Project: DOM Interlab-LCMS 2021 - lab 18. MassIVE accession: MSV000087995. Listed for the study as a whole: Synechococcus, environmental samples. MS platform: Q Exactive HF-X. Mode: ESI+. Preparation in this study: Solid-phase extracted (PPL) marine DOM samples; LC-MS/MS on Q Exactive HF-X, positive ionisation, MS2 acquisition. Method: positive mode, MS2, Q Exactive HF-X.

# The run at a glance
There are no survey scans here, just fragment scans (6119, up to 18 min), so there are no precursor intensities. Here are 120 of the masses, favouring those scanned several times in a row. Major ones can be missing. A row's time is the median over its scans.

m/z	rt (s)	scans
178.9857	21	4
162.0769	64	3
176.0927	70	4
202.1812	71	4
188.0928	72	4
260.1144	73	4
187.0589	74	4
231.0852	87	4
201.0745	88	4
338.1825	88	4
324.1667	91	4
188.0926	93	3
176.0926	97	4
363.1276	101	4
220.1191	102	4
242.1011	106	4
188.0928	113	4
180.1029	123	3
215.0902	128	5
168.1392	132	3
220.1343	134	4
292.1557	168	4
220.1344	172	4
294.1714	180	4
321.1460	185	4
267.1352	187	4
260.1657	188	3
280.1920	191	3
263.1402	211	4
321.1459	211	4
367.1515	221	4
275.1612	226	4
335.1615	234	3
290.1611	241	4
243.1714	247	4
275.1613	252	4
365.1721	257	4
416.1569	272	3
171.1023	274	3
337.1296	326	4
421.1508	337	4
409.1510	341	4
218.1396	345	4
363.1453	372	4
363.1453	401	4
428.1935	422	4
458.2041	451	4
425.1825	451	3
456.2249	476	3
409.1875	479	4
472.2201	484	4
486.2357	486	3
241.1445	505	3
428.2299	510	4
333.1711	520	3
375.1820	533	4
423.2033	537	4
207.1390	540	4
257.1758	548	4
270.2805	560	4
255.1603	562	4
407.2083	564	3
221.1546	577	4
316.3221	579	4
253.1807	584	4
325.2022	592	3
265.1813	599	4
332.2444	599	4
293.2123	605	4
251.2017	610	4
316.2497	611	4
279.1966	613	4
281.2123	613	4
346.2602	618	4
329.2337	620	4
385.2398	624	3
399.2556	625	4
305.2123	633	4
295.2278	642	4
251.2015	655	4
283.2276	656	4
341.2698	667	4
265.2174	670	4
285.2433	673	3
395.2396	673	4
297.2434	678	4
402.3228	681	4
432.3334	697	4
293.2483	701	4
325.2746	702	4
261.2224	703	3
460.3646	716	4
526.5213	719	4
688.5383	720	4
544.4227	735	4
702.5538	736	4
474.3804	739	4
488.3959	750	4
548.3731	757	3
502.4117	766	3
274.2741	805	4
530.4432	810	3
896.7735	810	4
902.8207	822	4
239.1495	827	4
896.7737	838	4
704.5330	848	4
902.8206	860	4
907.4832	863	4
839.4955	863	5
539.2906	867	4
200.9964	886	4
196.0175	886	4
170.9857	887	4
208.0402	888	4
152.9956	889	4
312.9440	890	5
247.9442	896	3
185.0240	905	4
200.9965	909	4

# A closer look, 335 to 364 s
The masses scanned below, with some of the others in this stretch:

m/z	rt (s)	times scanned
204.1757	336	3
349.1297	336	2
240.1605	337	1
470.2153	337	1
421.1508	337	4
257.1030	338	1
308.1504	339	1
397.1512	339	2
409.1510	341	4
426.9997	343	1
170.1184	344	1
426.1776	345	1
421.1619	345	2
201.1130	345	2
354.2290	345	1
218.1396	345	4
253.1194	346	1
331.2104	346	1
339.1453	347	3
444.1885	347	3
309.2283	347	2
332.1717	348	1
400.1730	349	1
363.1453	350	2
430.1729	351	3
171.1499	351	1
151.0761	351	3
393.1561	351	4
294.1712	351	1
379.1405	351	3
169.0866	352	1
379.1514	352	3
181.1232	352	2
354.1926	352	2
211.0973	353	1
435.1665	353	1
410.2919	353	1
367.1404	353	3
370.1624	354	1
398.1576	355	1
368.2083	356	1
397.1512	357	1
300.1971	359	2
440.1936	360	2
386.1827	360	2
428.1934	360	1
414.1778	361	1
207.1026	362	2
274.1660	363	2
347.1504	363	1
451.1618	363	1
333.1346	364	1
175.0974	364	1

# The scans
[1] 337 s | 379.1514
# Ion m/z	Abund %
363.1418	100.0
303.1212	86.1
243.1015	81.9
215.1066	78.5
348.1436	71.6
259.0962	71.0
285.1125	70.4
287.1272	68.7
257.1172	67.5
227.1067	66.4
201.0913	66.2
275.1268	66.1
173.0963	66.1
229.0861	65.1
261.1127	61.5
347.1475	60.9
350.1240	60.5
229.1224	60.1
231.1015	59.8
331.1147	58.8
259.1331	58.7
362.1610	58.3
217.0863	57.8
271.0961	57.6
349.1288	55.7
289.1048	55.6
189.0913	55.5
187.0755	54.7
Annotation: Probably not a sample metabolite as such: calcium adduct ion, CaC18H29NO3S+. Confidence 0.68.

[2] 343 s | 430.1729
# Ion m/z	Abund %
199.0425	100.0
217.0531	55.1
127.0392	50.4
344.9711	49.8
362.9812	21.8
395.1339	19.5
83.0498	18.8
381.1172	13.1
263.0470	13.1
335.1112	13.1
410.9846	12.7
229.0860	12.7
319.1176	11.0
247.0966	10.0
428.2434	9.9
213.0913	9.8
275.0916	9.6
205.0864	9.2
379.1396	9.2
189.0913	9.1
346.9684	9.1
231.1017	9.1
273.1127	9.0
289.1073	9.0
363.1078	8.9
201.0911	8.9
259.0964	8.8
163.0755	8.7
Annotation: Losses from the precursor: H2O + NH3 to 395.1339. Small ions: 83.0498 C5H7O+. No confident formula. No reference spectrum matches.

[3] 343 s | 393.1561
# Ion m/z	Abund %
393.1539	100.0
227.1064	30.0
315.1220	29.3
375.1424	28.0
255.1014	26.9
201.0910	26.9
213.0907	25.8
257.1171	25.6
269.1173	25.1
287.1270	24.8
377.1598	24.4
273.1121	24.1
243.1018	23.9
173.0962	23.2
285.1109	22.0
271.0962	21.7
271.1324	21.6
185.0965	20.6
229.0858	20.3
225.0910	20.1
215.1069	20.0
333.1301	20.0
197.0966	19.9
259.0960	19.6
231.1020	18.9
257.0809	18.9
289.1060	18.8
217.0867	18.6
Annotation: Likely formula C20H24O8 ([M+H]+, ion C20H25O8+). Confidence 0.94.
Fragment ions:
393.1539 C20H25O8+ (precursor)
315.1220 C18H19O5+ (C2H6O3 lost)
287.1270 C17H19O4+
273.1121 C16H17O4+
271.1324 C17H19O3+
271.0962 C16H15O4+
269.1173 C17H17O3+
259.0960 C15H15O4+
257.1171 C16H17O3+
257.0809 C15H13O4+
255.1014 C16H15O3+
243.1018 C15H15O3+
231.1020 C14H15O3+
229.0858 C14H13O3+
227.1064 C15H15O2+
225.0910 C15H13O2+
217.0867 C13H13O3+
215.1069 C14H15O2+
213.0907 C14H13O2+
201.0910 C13H13O2+
197.0966 C14H13O+
185.0965 C13H13O+
173.0962 C12H13O+

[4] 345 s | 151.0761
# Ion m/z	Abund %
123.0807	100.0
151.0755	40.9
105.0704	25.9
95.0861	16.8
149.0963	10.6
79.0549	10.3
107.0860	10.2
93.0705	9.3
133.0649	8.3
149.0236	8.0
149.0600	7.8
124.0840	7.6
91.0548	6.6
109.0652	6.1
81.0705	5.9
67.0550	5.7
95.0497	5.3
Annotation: The ion is C9H11O2+. Confidence 1.00.
Fragment ions:
151.0755 C9H11O2+ (precursor)
133.0649 C9H9O+ (H2O lost)
123.0807 C8H11O+ (CO lost)
109.0652 C7H9O+ (C2H2O lost)
107.0860 C8H11+ (CO2 lost)
105.0704 C8H9+ (CH2O2 lost)
95.0861 C7H11+ (C2O2 lost)
95.0497 C6H7O+ (C3H4O lost)
93.0705 C7H9+ (C2H2O2 lost)
91.0548 C7H7+ (C2H4O2 lost)
81.0705 C6H9+ (C3H2O2 lost)
79.0549 C6H7+ (C3H4O2 lost)
67.0550 C5H7+ (C4H4O2 lost)

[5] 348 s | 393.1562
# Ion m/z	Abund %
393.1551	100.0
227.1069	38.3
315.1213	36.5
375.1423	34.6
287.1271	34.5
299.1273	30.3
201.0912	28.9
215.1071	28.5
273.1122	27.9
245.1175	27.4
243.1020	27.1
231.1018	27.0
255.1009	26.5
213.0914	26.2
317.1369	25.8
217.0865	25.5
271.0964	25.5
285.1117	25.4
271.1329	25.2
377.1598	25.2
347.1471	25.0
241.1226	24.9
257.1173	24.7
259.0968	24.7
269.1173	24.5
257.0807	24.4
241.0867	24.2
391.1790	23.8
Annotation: Likely formula C20H24O8 ([M+H]+, ion C20H25O8+). Confidence 0.73.
Fragment ions:
393.1551 C20H25O8+ (precursor)
299.1273 C18H19O4+ (C2H6O4 lost)
287.1271 C17H19O4+
285.1117 C17H17O4+
273.1122 C16H17O4+
271.1329 C17H19O3+
271.0964 C16H15O4+
269.1173 C17H17O3+
259.0968 C15H15O4+
257.1173 C16H17O3+
257.0807 C15H13O4+
255.1009 C16H15O3+
245.1175 C15H17O3+
243.1020 C15H15O3+
241.1226 C16H17O2+
241.0867 C15H13O3+
231.1018 C14H15O3+
227.1069 C15H15O2+
217.0865 C13H13O3+
215.1071 C14H15O2+
213.0914 C14H13O2+
201.0912 C13H13O2+

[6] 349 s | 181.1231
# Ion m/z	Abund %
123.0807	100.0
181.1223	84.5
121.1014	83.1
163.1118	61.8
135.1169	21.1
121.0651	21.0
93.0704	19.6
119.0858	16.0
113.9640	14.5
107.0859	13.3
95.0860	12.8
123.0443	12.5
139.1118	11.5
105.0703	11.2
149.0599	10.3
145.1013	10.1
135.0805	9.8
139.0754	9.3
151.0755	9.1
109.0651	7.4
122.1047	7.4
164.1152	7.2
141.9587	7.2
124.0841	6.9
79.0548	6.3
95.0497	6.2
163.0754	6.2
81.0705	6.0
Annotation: The ion is C11H17O2+. Confidence 1.00.
Fragment ions:
181.1223 C11H17O2+ (precursor)
163.1118 C11H15O+ (H2O lost)
151.0755 C9H11O2+ (C2H6 lost)
145.1013 C11H13+ (2 H2O lost)
139.1118 C9H15O+ (C2H2O lost)
139.0754 C8H11O2+ (C3H6 lost)
135.1169 C10H15+ (CH2O2 lost)
135.0805 C9H11O+ (C2H6O lost)
123.0807 C8H11O+ (C3H6O lost)
123.0443 C7H7O2+ (C4H10 lost)
121.1014 C9H13+ (C2H4O2 lost)
121.0651 C8H9O+ (C3H8O lost)
119.0858 C9H11+ (C2H6O2 lost)
109.0651 C7H9O+ (C4H8O lost)
107.0859 C8H11+ (C3H6O2 lost)
105.0703 C8H9+ (C3H8O2 lost)
95.0860 C7H11+ (C4H6O2 lost)
95.0497 C6H7O+ (C5H10O lost)
93.0704 C7H9+ (C4H8O2 lost)
81.0705 C6H9+
79.0548 C6H7+

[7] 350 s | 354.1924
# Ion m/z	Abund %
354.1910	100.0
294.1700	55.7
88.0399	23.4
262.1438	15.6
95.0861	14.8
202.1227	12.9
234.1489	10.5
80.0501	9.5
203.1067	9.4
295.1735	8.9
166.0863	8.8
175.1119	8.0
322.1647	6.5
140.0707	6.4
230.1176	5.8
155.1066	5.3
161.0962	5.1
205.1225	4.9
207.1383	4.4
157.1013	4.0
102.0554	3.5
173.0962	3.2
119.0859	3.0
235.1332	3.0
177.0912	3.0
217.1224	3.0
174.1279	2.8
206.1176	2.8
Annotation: Likely formula C18H27NO6 ([M+H]+, ion C18H28NO6+). Confidence 0.97.
Fragment ions:
354.1910 C18H28NO6+ (precursor)
322.1647 C17H24NO5+ (CH4O lost)
294.1700 C16H24NO4+ (C2H4O2 lost)
262.1438 C15H20NO3+ (C3H8O3 lost)
235.1332 C14H19O3+
234.1489 C14H20NO2+
217.1224 C14H17O2+
207.1383 C13H19O2+
206.1176 C12H16NO2+
205.1225 C13H17O2+
203.1067 C13H15O2+
202.1227 C13H16NO+
177.0912 C11H13O2+
175.1119 C12H15O+
174.1279 C12H16N+
173.0962 C12H13O+
166.0863 C9H12NO2+
161.0962 C11H13O+
157.1013 C12H13+
155.1066 C9H15O2+
140.0707 C7H10NO2+
119.0859 C9H11+
102.0554 C4H8NO2+
95.0861 C7H11+
88.0399 C3H6NO2+
80.0501 C5H6N+
Structure candidates for C18H27NO6 [M+H]+, most likely first:
COC(=O)CC1C(C(C)=CC=CC(C)C(=O)OC)CNC1C(=O)OC (in silico), p=0.14
none of these, p=0.86

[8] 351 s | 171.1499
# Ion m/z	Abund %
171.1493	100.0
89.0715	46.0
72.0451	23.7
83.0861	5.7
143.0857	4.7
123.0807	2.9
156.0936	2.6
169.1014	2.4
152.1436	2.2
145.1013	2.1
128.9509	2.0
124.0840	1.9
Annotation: [M+H]+ of C9H18N2O; a weak lead is 3-Cyclohexyl-1,1-dimethylurea, CN(C)C(=O)NC1CCCCC1 or something close to it. A better scan would help confirm this. Confidence 0.51.
Fragment ions:
171.1493 C9H19N2O+ (precursor)
89.0715 C3H9N2O+ (C6H10 lost)
83.0861 C6H11+ (C3H8N2O lost)
72.0451 C3H6NO+ (C6H13N lost)
Structure candidates for C9H18N2O [M+H]+, most likely first:
3-Cyclohexyl-1,1-dimethylurea, CN(C)C(=O)NC1CCCCC1, p=0.34
none of these, p=0.66

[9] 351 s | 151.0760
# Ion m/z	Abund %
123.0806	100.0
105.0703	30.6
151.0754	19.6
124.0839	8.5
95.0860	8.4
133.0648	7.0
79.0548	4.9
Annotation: The ion is C9H11O2+. Confidence 1.00.
Fragment ions:
151.0754 C9H11O2+ (precursor)
133.0648 C9H9O+ (H2O lost)
123.0806 C8H11O+ (CO lost)
105.0703 C8H9+ (CH2O2 lost)
95.0860 C7H11+ (C2O2 lost)
79.0548 C6H7+ (C3H4O2 lost)

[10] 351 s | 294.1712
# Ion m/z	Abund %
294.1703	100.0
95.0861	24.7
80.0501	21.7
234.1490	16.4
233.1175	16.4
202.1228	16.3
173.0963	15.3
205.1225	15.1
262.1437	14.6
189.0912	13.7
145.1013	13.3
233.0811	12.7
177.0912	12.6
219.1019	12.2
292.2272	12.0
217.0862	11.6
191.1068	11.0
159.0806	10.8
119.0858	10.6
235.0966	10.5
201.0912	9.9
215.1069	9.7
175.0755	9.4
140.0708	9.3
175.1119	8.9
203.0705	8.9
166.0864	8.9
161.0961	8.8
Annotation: The ion is C16H24NO4+. Confidence 0.98.
Fragment ions:
294.1703 C16H24NO4+ (precursor)
262.1437 C15H20NO3+ (CH4O lost)
235.0966 C13H15O4+ (C3H9N lost)
234.1490 C14H20NO2+ (C2H4O2 lost)
233.1175 C14H17O3+ (C2H7NO lost)
219.1019 C13H15O3+ (C3H9NO lost)
217.0862 C13H13O3+
215.1069 C14H15O2+
205.1225 C13H17O2+ (C3H7NO2 lost)
202.1228 C13H16NO+ (C3H8O3 lost)
201.0912 C13H13O2+
191.1068 C12H15O2+
189.0912 C12H13O2+
177.0912 C11H13O2+
175.1119 C12H15O+
175.0755 C11H11O2+
173.0963 C12H13O+
166.0864 C9H12NO2+
161.0961 C11H13O+
159.0806 C11H11O+
145.1013 C11H13+
119.0858 C9H11+
95.0861 C7H11+

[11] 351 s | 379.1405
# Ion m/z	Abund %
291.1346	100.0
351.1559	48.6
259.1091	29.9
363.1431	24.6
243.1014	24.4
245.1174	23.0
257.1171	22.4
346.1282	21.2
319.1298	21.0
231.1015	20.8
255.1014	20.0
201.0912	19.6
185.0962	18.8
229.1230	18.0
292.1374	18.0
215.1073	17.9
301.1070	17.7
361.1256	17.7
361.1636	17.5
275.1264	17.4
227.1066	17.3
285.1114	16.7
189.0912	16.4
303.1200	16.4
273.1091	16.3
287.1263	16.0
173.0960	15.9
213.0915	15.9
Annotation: Best ion formula, uncertain: C19H23O8+.

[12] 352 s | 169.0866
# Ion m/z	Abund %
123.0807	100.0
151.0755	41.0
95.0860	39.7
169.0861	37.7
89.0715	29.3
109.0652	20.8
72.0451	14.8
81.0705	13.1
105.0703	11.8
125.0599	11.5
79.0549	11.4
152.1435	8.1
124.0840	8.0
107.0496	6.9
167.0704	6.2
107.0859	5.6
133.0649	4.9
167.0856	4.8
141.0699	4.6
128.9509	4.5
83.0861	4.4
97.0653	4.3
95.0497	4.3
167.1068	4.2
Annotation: The ion is C9H13O3+. Confidence 1.00.
Fragment ions:
169.0861 C9H13O3+ (precursor)
151.0755 C9H11O2+ (H2O lost)
133.0649 C9H9O+ (2 H2O lost)
125.0599 C7H9O2+ (C2H4O lost)
123.0807 C8H11O+ (CH2O2 lost)
109.0652 C7H9O+ (C2H4O2 lost)
107.0859 C8H11+ (CH2O3 lost)
107.0496 C7H7O+ (C2H6O2 lost)
105.0703 C8H9+ (CH2O2 + H2O lost)
97.0653 C6H9O+ (C3H4O2 lost)
95.0860 C7H11+ (C2H2O3 lost)
95.0497 C6H7O+ (C3H6O2 lost)
83.0861 C6H11+ (C3H2O3 lost)
81.0705 C6H9+ (C3H4O3 lost)
79.0549 C6H7+ (C3H6O3 lost)

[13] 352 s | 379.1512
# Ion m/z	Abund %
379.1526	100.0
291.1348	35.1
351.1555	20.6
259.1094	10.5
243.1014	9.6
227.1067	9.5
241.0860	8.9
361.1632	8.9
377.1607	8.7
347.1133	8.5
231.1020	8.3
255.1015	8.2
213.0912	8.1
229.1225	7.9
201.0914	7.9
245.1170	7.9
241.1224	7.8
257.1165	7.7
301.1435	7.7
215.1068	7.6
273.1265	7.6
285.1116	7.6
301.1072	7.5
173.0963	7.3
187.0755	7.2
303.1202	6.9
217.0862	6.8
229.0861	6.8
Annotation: Best ion formula, uncertain: C18H23N2O7+. This spectrum alone may not be enough to confirm it. Confidence 0.52.
Fragment ions:
379.1526 C18H23N2O7+ (precursor)
351.1555 C17H23N2O6+ (CO lost)
303.1202 C12H19N2O7+ (C6H4 lost)
301.1072 C17H17O5+ (CH6N2O2 lost)
291.1348 C15H19N2O4+ (C3H4O3 lost)
285.1116 C17H17O4+ (CH6N2O3 lost)
259.1094 C14H15N2O3+
257.1165 C16H17O3+
255.1015 C16H15O3+
245.1170 C15H17O3+
243.1014 C15H15O3+
241.1224 C16H17O2+
241.0860 C15H13O3+
231.1020 C14H15O3+
229.1225 C15H17O2+
229.0861 C14H13O3+
227.1067 C15H15O2+
217.0862 C13H13O3+
215.1068 C14H15O2+
213.0912 C14H13O2+
201.0914 C13H13O2+
187.0755 C12H11O2+
173.0963 C12H13O+

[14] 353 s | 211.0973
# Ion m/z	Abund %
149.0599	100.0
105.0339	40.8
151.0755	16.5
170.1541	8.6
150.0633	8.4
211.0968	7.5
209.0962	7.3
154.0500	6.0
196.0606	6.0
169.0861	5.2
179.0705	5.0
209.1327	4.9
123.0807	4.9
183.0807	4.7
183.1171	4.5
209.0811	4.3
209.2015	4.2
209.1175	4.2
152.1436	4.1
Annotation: Likely formula C11H14O4 ([M+H]+, ion C11H15O4+). Confidence 0.72.
Fragment ions:
211.0968 C11H15O4+ (precursor)
179.0705 C10H11O3+ (CH4O lost)
169.0861 C9H13O3+ (C2H2O lost)
151.0755 C9H11O2+ (C2H4O2 lost)
149.0599 C9H9O2+ (C2H6O2 lost)
123.0807 C8H11O+ (C3H4O3 lost)
105.0339 C7H5O+
Structure candidates for C11H14O4 [M+H]+, most likely first:
2-(2-Hydroxyethoxy)ethyl benzoate, O=C(OCCOCCO)c1ccccc1, p=0.10
none of these, p=0.90

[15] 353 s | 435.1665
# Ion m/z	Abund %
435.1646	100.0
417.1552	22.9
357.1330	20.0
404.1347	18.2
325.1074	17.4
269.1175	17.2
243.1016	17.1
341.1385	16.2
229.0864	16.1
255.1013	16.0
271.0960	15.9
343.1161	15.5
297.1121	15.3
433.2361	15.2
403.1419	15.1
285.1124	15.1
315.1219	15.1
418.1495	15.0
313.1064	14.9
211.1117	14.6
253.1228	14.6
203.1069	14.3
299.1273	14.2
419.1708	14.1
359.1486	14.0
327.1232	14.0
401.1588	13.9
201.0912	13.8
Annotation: Best ion formula, uncertain: C22H27O9+. Confidence 0.87.
Fragment ions:
435.1646 C22H27O9+ (precursor)
417.1552 C22H25O8+ (H2O lost)
403.1419 C21H23O8+ (CH4O lost)
359.1486 C20H23O6+ (C2H4O3 lost)
357.1330 C20H21O6+ (C2H6O3 lost)
341.1385 C20H21O5+ (C2H6O4 lost)
327.1232 C19H19O5+
325.1074 C19H17O5+
315.1219 C18H19O5+
313.1064 C18H17O5+
299.1273 C18H19O4+
297.1121 C18H17O4+
285.1124 C17H17O4+
271.0960 C16H15O4+
269.1175 C17H17O3+
255.1013 C16H15O3+
253.1228 C17H17O2+
243.1016 C15H15O3+
229.0864 C14H13O3+
211.1117 C15H15O+
203.1069 C13H15O2+
201.0912 C13H13O2+

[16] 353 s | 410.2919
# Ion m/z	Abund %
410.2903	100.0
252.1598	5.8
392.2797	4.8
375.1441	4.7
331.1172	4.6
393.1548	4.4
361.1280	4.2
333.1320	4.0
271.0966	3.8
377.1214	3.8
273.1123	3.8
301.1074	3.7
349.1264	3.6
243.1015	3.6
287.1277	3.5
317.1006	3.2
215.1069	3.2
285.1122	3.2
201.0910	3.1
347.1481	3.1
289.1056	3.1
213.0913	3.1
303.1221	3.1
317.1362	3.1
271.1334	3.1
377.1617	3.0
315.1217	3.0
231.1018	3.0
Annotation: Best ion formula, uncertain: C23H40NO5+.

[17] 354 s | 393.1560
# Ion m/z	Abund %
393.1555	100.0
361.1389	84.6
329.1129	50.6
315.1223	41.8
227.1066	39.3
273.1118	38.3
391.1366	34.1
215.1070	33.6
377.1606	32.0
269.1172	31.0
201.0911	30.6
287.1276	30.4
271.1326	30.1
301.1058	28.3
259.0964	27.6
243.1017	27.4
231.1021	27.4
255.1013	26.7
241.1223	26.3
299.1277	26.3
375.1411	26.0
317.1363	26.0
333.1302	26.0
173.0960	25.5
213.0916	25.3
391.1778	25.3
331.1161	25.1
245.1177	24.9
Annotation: Best ion formula, uncertain: C20H25O8+. Confidence 0.81.
Fragment ions:
393.1555 C20H25O8+ (precursor)
315.1223 C18H19O5+ (C2H6O3 lost)
299.1277 C18H19O4+ (C2H6O4 lost)
287.1276 C17H19O4+
273.1118 C16H17O4+
271.1326 C17H19O3+
269.1172 C17H17O3+
259.0964 C15H15O4+
255.1013 C16H15O3+
245.1177 C15H17O3+
243.1017 C15H15O3+
241.1223 C16H17O2+
231.1021 C14H15O3+
227.1066 C15H15O2+
215.1070 C14H15O2+
213.0916 C14H13O2+
201.0911 C13H13O2+
173.0960 C12H13O+
Structure candidates for C20H24O8 [M+H]+, most likely first:
C-2'-decoumaroyl-aloeresin G, CC=Cc1cc(=O)c2c(C)cc(OC)c(C3OC(CO)C(O)C(O)C3O)c2o1, p=0.13
COC(=O)C(C)C1OC(=O)C=C2C1C(O)C1OC(=O)C3(C)C4OC4CC2(C)C13, p=0.03
none of these, p=0.84

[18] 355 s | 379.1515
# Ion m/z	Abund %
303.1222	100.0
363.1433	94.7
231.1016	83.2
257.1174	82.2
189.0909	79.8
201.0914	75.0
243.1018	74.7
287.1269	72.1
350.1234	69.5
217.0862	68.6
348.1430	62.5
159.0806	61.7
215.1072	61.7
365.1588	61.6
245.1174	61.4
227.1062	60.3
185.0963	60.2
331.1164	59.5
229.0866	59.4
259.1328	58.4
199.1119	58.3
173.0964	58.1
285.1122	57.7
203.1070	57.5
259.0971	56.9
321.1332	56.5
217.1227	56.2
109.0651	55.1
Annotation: Probably not a sample metabolite as such: calcium adduct ion, CaC18H29NO3S+. Confidence 0.68.

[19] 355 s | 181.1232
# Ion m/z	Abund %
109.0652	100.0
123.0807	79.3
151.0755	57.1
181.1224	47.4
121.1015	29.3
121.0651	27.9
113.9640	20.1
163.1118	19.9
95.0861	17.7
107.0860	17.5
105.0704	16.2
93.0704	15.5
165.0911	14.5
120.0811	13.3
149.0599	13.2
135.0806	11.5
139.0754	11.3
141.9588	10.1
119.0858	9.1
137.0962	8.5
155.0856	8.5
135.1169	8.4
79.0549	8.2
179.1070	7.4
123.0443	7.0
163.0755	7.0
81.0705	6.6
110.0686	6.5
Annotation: Level 4: C11H17O2+.
Fragment ions:
181.1224 C11H17O2+ (precursor)
165.0911 C10H13O2+ (CH4 lost)
163.1118 C11H15O+ (H2O lost)
151.0755 C9H11O2+ (C2H6 lost)
139.0754 C8H11O2+ (C3H6 lost)
137.0962 C9H13O+ (C2H4O lost)
135.1169 C10H15+ (CH2O2 lost)
135.0806 C9H11O+ (C2H6O lost)
123.0807 C8H11O+ (C3H6O lost)
123.0443 C7H7O2+ (C4H10 lost)
121.1015 C9H13+ (C2H4O2 lost)
121.0651 C8H9O+ (C3H8O lost)
119.0858 C9H11+ (C2H6O2 lost)
109.0652 C7H9O+ (C4H8O lost)
107.0860 C8H11+ (C3H6O2 lost)
105.0704 C8H9+ (C3H8O2 lost)
95.0861 C7H11+ (C4H6O2 lost)
93.0704 C7H9+ (C4H8O2 lost)
81.0705 C6H9+
79.0549 C6H7+

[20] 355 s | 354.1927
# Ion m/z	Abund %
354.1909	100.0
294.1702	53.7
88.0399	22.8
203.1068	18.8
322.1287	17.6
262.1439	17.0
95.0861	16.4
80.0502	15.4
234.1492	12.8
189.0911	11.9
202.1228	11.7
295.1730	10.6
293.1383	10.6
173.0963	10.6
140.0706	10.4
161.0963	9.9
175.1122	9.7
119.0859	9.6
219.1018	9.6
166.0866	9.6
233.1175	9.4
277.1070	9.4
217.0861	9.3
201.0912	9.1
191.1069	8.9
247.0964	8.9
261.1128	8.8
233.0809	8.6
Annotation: Likely formula C18H27NO6 ([M+H]+, ion C18H28NO6+). Confidence 0.82.
Fragment ions:
354.1909 C18H28NO6+ (precursor)
294.1702 C16H24NO4+ (C2H4O2 lost)
293.1383 C16H21O5+ (C2H7NO lost)
277.1070 C15H17O5+
262.1439 C15H20NO3+ (C3H8O3 lost)
261.1128 C15H17O4+
234.1492 C14H20NO2+
233.1175 C14H17O3+
219.1018 C13H15O3+
203.1068 C13H15O2+
202.1228 C13H16NO+
191.1069 C12H15O2+
189.0911 C12H13O2+
175.1122 C12H15O+
173.0963 C12H13O+
166.0866 C9H12NO2+
161.0963 C11H13O+
140.0706 C7H10NO2+
119.0859 C9H11+
95.0861 C7H11+
88.0399 C3H6NO2+
80.0502 C5H6N+

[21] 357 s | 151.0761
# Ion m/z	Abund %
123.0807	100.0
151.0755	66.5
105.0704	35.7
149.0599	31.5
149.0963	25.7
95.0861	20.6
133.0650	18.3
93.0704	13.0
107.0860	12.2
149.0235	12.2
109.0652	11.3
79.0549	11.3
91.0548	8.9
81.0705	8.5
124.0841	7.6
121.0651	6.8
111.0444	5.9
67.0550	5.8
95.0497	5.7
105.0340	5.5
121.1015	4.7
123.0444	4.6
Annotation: The ion is C9H11O2+. Confidence 0.99.
Fragment ions:
151.0755 C9H11O2+ (precursor)
133.0650 C9H9O+ (H2O lost)
123.0807 C8H11O+ (CO lost)
123.0444 C7H7O2+ (C2H4 lost)
121.0651 C8H9O+ (CH2O lost)
111.0444 C6H7O2+ (C3H4 lost)
109.0652 C7H9O+ (C2H2O lost)
107.0860 C8H11+ (CO2 lost)
105.0704 C8H9+ (CH2O2 lost)
105.0340 C7H5O+ (C2H6O lost)
95.0861 C7H11+ (C2O2 lost)
95.0497 C6H7O+ (C3H4O lost)
93.0704 C7H9+ (C2H2O2 lost)
91.0548 C7H7+ (C2H4O2 lost)
81.0705 C6H9+ (C3H2O2 lost)
79.0549 C6H7+ (C3H4O2 lost)
67.0550 C5H7+ (C4H4O2 lost)

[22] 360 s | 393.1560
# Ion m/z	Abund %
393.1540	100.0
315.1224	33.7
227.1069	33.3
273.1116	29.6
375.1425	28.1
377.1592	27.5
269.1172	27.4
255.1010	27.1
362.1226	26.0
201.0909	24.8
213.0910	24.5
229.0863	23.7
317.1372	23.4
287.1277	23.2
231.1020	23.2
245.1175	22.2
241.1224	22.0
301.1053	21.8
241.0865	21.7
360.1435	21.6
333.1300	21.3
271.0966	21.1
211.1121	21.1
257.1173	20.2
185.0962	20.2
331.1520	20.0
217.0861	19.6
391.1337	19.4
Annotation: Likely formula C20H24O8 ([M+H]+, ion C20H25O8+). Confidence 0.86.
Fragment ions:
393.1540 C20H25O8+ (precursor)
315.1224 C18H19O5+ (C2H6O3 lost)
287.1277 C17H19O4+
273.1116 C16H17O4+
271.0966 C16H15O4+
269.1172 C17H17O3+
257.1173 C16H17O3+
255.1010 C16H15O3+
245.1175 C15H17O3+
241.1224 C16H17O2+
241.0865 C15H13O3+
231.1020 C14H15O3+
229.0863 C14H13O3+
227.1069 C15H15O2+
217.0861 C13H13O3+
213.0910 C14H13O2+
211.1121 C15H15O+
201.0909 C13H13O2+
185.0962 C13H13O+

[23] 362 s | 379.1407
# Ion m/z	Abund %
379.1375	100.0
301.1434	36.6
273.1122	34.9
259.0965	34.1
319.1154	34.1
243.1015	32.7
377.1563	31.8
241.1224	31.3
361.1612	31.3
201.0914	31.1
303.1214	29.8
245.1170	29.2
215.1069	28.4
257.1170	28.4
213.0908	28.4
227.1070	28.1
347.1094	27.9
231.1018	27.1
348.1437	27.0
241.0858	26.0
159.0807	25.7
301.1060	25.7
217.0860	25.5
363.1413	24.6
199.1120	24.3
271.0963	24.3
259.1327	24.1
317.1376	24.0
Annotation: Likely formula C19H22O8 ([M+H]+, ion C19H23O8+). Confidence 0.83.
Fragment ions:
379.1375 C19H23O8+ (precursor)
317.1376 C18H21O5+ (CH2O3 lost)
301.1434 C18H21O4+ (CH2O4 lost)
273.1122 C16H17O4+
271.0963 C16H15O4+
259.1327 C16H19O3+
259.0965 C15H15O4+
257.1170 C16H17O3+
245.1170 C15H17O3+
243.1015 C15H15O3+
241.1224 C16H17O2+
241.0858 C15H13O3+
231.1018 C14H15O3+
227.1070 C15H15O2+
217.0860 C13H13O3+
215.1069 C14H15O2+
213.0908 C14H13O2+
201.0914 C13H13O2+
199.1120 C14H15O+
159.0807 C11H11O+

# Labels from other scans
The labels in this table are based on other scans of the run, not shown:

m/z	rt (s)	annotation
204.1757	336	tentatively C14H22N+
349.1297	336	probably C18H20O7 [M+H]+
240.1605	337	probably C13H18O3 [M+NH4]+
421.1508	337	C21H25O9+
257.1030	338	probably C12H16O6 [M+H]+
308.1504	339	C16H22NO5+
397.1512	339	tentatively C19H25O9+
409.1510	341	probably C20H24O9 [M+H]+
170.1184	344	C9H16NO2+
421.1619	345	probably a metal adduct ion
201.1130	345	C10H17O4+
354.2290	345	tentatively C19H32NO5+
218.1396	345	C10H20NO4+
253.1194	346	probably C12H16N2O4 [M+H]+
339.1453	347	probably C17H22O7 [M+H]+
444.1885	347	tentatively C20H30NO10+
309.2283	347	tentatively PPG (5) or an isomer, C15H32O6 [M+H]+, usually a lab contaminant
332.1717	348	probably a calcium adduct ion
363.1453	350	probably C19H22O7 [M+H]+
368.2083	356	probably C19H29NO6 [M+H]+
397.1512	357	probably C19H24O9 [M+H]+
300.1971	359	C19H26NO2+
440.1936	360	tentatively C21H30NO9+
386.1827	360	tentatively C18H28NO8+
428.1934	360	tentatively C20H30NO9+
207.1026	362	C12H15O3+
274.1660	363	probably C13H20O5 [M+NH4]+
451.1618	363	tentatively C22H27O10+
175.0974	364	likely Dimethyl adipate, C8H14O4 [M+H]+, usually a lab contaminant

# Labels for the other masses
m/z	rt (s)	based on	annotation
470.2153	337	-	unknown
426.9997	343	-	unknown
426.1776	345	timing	probably [M+NH4]+ of the molecule that gives 409.1510 (C20H24O9)
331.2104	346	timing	probably [M+Na]+ of the molecule that gives 309.2283 (tentatively PPG (5) or an isomer), usually a lab contaminant
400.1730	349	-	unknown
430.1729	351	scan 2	unknown
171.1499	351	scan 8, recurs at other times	tentatively 3-Cyclohexyl-1,1-dimethylurea or an isomer, C9H18N2O [M+H]+ (perhaps background, or a peak's tail)
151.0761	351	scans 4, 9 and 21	C9H11O2+
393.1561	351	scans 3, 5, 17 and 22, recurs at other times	probably C20H24O8 [M+H]+ (perhaps background, or a peak's tail)
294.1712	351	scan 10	C16H24NO4+
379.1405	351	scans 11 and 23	probably C19H22O8 [M+H]+
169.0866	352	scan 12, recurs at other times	C9H13O3+ (perhaps background, or a peak's tail)
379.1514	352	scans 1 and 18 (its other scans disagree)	probably a calcium adduct ion
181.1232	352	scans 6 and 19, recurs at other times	C11H17O2+ (perhaps background, or a peak's tail)
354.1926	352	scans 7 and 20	probably C18H27NO6 [M+H]+
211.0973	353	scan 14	probably C11H14O4 [M+H]+
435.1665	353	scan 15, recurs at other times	tentatively C22H27O9+ (perhaps background, or a peak's tail)
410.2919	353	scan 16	tentatively C23H40NO5+
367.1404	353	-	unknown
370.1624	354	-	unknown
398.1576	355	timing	probably [M+2Na-H]+ of the molecule that gives 354.1926 (C18H27NO6)
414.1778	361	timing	probably [M+NH4]+ of the molecule that gives 397.1512 (C19H24O9)
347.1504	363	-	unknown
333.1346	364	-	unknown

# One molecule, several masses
- At 341 s, 2 masses probably come from one molecule, C20H24O9: 409.1510 [M+H]+ and 426.1776 [M+NH4]+.
- At 347 s, 2 masses probably come from one molecule, tentatively PPG (5) or an isomer (C15H32O6), usually a lab contaminant: 309.2283 [M+H]+ and 331.2104 [M+Na]+.
- At 352 s, 2 masses probably come from one molecule, C18H27NO6: 354.1926 [M+H]+ and 398.1576 [M+2Na-H]+.
- At 357 s, 2 masses probably come from one molecule, C19H24O9: 397.1512 [M+H]+ and 414.1778 [M+NH4]+.